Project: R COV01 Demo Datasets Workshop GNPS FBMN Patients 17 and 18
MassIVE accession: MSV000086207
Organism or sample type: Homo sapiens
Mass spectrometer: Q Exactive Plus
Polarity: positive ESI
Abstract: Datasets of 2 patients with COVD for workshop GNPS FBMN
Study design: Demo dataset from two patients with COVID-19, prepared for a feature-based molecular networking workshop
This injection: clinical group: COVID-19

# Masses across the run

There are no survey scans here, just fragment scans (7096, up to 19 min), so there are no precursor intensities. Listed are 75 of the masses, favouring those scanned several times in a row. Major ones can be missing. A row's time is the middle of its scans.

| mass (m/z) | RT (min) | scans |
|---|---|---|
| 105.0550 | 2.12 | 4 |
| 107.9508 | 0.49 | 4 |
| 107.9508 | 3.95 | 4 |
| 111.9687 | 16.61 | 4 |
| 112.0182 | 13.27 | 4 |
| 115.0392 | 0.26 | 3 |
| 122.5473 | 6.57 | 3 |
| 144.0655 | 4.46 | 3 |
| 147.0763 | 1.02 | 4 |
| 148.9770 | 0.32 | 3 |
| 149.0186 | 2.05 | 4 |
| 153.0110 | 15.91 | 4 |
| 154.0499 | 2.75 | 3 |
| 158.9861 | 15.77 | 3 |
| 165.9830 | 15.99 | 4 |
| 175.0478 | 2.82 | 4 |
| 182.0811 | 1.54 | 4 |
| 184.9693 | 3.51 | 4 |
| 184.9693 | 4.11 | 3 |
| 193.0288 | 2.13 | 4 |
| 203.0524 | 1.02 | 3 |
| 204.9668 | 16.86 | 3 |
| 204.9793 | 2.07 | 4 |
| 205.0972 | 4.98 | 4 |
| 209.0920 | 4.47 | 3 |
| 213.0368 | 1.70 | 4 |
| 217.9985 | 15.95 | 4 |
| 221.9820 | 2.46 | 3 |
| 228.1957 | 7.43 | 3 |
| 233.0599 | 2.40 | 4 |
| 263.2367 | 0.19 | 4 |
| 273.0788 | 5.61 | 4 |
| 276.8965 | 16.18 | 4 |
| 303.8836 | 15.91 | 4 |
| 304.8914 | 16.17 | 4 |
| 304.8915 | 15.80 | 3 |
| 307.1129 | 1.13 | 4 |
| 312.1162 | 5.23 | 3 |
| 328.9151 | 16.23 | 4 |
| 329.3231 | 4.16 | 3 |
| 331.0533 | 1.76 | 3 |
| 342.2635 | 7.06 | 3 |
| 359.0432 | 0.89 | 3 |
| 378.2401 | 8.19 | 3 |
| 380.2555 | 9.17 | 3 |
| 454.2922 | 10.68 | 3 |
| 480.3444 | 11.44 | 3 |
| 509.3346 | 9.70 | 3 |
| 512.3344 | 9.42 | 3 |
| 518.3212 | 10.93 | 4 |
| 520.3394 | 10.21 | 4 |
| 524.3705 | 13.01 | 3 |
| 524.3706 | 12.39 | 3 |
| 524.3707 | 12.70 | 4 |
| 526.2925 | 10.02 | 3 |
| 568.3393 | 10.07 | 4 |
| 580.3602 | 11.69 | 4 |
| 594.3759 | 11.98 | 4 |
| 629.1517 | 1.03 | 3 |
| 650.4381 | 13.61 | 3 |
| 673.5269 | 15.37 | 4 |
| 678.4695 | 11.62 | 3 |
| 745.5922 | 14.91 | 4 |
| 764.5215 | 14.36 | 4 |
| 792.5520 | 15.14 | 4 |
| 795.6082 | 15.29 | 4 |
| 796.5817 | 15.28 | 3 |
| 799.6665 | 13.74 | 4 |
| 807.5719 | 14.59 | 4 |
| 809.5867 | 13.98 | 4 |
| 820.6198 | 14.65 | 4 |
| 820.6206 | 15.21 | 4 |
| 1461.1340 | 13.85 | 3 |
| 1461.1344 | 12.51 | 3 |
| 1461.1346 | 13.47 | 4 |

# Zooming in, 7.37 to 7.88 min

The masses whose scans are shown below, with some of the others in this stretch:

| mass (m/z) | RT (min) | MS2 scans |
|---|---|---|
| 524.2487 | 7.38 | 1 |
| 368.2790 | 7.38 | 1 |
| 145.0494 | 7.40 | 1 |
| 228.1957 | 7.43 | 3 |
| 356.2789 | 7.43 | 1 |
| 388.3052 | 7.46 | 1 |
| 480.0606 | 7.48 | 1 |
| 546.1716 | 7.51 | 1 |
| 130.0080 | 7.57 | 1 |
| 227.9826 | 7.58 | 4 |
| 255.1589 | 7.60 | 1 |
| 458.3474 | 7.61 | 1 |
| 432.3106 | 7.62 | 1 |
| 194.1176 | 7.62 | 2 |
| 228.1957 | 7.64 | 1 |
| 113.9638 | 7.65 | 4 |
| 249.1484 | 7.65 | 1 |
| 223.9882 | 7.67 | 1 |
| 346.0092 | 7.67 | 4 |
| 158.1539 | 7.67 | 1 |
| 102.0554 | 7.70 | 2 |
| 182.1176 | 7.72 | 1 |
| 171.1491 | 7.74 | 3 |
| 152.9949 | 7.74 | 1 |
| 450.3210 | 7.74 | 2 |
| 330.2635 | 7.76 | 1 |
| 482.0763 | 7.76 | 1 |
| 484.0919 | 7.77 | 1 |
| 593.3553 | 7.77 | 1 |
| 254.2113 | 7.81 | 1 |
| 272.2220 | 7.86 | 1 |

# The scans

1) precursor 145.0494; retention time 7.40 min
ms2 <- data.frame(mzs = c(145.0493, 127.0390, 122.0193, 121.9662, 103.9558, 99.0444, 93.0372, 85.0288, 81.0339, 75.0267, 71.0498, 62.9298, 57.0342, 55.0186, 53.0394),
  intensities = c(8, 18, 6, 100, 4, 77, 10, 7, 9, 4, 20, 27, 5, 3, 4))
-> The ion is C6H9O4+.

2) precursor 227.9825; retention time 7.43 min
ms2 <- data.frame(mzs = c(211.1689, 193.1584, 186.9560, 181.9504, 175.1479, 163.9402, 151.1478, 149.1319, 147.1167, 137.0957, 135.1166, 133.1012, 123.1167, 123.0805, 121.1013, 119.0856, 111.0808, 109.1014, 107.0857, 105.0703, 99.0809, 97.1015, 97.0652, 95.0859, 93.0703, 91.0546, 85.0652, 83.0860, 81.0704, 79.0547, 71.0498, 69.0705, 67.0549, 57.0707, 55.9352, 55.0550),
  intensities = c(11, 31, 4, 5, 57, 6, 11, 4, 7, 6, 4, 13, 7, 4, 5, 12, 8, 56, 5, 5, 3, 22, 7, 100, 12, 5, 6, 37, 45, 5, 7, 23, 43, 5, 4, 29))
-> Probably not a sample metabolite as such: iron adduct ion, FeC6H8N2O4+. This scan alone may not settle the call. Confidence 0.88.

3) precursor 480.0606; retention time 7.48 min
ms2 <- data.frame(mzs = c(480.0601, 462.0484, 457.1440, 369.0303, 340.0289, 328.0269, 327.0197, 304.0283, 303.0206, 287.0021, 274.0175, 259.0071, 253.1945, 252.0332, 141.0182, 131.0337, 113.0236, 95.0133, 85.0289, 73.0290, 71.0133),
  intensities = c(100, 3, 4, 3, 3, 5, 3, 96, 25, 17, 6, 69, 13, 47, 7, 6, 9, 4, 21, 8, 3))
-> By mass alone: 113.0236 C5H5O3+, 85.0289 C4H5O2+, 73.0290 C3H5O2+. Formula candidates: C14H19NNaO16+ 0.09.

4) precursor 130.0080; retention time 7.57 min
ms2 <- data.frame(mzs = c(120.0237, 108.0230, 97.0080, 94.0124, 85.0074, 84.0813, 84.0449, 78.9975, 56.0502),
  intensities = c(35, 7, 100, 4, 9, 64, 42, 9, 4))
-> Probably not a sample metabolite as such: aluminium adduct ion, AlC3H5NO3+. Confidence 0.52.

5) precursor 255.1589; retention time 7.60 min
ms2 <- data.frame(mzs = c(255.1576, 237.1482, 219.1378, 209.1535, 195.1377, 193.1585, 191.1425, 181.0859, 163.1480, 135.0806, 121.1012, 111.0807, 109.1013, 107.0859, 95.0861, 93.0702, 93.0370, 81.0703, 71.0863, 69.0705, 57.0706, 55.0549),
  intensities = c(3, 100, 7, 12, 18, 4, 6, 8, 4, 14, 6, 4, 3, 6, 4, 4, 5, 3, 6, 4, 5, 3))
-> Likely formula C14H22O4 ([M+H]+, ion C14H23O4+).

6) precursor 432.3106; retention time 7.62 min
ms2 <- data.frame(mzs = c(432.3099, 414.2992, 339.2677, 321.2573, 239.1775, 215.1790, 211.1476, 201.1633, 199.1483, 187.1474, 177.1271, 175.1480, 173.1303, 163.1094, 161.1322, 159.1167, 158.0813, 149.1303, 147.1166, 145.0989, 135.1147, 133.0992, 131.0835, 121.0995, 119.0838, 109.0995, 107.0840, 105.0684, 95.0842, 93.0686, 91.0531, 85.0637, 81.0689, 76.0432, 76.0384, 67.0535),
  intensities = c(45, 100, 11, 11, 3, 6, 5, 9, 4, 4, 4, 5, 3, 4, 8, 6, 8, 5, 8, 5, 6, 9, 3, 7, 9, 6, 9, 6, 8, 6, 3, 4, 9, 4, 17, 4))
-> The ion is C26H42NO4+. This ion alone may not settle the call.

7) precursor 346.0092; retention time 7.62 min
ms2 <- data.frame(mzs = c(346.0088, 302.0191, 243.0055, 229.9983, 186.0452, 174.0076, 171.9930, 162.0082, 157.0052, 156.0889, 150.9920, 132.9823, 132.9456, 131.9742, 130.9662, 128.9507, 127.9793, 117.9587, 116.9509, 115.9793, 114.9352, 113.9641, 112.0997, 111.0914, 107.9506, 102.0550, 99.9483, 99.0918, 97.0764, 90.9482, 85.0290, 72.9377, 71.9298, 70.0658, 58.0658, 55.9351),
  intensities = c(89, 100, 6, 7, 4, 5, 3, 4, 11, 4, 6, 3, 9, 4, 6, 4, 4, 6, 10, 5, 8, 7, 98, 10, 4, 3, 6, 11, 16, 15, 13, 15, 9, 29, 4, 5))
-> Probably not a sample metabolite as such: iron adduct ion, FeC10H14N2O8+. Confidence 0.67.

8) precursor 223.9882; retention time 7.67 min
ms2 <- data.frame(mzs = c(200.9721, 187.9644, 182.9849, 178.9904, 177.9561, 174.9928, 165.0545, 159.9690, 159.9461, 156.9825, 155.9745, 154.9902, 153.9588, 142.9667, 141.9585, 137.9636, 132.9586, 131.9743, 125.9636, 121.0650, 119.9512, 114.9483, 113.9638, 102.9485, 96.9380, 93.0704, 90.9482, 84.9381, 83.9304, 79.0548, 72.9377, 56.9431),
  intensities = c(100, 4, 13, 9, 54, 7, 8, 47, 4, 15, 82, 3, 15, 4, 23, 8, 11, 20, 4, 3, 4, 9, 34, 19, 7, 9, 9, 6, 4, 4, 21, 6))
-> Likely inorganic or metal-containing ion. Confidence 0.80.

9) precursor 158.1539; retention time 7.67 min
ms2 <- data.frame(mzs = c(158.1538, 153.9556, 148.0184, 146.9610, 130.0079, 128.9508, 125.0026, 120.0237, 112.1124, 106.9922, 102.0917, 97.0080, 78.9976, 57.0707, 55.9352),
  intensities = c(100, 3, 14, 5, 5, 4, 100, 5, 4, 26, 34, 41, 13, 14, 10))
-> Best ion formula, uncertain: C9H20NO+. Much of the strong signal is not assigned to this ion.

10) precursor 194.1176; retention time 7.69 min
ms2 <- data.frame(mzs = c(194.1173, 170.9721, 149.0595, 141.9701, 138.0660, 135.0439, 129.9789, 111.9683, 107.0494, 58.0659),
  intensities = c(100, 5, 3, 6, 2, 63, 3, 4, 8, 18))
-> Best ion formula, uncertain: C11H16NO2+. This spectrum alone may not be enough to confirm it. Confidence 0.75.
Fragment ions: 58.0659 C3H8N+ | 107.0494 C7H7O+ (C4H9NO lost) | 135.0439 C8H7O2+ (C3H9N lost) | 149.0595 C9H9O2+ (C2H7N lost) | 194.1173 C11H16NO2+ precursor
Possible structures for C11H15NO2 [M+H]+ (probability): Butyl 4-aminobenzoate, CCCCOC(=O)c1ccc(N)cc1 (0.17) | not listed (0.83)

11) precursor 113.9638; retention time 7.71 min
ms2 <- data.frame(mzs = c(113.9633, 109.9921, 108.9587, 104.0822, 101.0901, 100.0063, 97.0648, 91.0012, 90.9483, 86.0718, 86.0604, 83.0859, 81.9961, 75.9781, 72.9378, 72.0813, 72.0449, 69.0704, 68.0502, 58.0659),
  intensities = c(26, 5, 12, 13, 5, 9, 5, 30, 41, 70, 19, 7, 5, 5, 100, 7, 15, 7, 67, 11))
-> Probably not a sample metabolite as such: iron adduct ion, FeC2H4NO+. Confidence 0.97.

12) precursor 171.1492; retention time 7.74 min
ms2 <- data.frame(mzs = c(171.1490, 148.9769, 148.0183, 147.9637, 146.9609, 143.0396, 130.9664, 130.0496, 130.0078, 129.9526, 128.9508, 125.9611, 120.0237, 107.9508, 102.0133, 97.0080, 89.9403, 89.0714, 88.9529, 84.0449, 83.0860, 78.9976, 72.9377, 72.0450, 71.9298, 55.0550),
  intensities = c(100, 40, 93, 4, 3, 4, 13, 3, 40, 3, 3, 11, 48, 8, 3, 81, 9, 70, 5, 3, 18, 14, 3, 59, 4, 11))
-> Likely formula C9H18N2O ([M+H]+, ion C9H19N2O+). Much of the strong signal is not assigned to this ion.

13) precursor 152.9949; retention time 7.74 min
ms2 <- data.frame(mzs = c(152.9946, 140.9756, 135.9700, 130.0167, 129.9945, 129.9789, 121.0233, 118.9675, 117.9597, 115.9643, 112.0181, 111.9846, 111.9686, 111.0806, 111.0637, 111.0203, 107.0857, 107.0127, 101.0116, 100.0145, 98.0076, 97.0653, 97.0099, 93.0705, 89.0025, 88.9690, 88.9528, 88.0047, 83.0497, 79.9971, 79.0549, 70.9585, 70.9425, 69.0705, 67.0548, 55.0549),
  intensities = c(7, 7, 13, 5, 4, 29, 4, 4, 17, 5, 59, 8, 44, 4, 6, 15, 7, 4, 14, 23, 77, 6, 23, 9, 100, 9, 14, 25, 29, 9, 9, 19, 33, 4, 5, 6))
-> Losses from the precursor: NH3 to 135.9700.

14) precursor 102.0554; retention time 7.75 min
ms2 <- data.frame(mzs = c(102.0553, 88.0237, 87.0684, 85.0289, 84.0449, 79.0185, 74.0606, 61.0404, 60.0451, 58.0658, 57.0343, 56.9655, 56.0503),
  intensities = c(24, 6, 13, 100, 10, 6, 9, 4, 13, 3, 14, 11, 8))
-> Likely formula C4H7NO2 ([M+H]+, ion C4H8NO2+). Confidence 0.75.
Fragment ions: 56.0503 C3H6N+ (CH2O2 lost) | 57.0343 C3H5O+ (CH3NO lost) | 60.0451 C2H6NO+ (C2H2O lost) | 74.0606 C3H8NO+ (CO lost) | 84.0449 C4H6NO+ (H2O lost) | 85.0289 C4H5O2+ (NH3 lost) | 102.0553 C4H8NO2+ precursor
Possible structures for C4H7NO2 [M+H]+ (probability): Acetoacetamide, CC(=O)CC(N)=O (0.27) | not listed (0.73)

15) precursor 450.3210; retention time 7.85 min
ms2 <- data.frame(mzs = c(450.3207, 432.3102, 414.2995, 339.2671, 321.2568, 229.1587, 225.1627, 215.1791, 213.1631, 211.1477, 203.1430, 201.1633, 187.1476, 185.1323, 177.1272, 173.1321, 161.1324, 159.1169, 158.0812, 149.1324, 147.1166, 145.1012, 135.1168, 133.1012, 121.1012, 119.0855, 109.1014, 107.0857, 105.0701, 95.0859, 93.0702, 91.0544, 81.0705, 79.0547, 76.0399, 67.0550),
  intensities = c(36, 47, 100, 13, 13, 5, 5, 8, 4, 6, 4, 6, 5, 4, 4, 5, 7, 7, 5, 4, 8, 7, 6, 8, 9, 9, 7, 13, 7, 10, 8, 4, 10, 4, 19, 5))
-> [M+H]+ of C26H43NO5; best candidate, uncertain: glycodeoxycholic acid, CC(CCC(=O)NCC(=O)O)C1CCC2C3CCC4CC(O)CCC4(C)C3CC(O)C12C.

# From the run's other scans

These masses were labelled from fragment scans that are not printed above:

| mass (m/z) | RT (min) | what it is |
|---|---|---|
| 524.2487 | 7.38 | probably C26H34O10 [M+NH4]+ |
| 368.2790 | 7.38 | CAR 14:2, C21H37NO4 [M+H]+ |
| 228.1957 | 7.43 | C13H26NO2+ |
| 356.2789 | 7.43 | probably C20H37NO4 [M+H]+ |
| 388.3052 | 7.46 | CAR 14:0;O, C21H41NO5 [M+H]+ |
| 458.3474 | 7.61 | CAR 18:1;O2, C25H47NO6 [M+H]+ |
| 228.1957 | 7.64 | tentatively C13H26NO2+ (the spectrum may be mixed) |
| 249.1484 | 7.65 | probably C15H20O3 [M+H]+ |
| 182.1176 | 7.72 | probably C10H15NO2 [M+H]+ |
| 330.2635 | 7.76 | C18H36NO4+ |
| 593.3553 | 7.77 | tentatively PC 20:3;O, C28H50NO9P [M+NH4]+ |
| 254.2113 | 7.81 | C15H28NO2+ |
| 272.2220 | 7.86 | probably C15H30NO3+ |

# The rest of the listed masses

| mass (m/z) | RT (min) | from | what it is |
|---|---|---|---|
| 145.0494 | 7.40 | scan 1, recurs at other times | probably C6H9O4+ (perhaps background, or a peak's tail) |
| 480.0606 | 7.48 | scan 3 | unknown |
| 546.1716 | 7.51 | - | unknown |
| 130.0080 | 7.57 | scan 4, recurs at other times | probably an aluminium adduct ion (perhaps background, or a peak's tail) |
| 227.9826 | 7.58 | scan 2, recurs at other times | probably an iron adduct ion (perhaps background, or a peak's tail) |
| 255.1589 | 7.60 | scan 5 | probably C14H22O4 [M+H]+ |
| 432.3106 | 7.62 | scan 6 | probably C26H42NO4+ |
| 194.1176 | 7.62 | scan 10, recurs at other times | tentatively C11H16NO2+ (perhaps background, or a peak's tail) |
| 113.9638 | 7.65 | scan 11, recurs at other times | probably an iron adduct ion (perhaps background, or a peak's tail) |
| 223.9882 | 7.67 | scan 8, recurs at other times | probably an inorganic or metal-containing ion (perhaps background, or a peak's tail) |
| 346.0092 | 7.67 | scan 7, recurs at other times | probably an iron adduct ion (perhaps background, or a peak's tail) |
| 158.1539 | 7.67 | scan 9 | tentatively C9H20NO+ (the spectrum may be mixed) |
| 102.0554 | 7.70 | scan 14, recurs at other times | probably C4H7NO2 [M+H]+ (perhaps background, or a peak's tail) |
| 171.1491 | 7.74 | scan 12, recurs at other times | probably C9H18N2O [M+H]+ (the spectrum may be mixed) (perhaps background, or a peak's tail) |
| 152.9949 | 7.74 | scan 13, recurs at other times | unknown (perhaps background, or a peak's tail) |
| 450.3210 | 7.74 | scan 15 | tentatively glycodeoxycholic acid, C26H43NO5 [M+H]+ |
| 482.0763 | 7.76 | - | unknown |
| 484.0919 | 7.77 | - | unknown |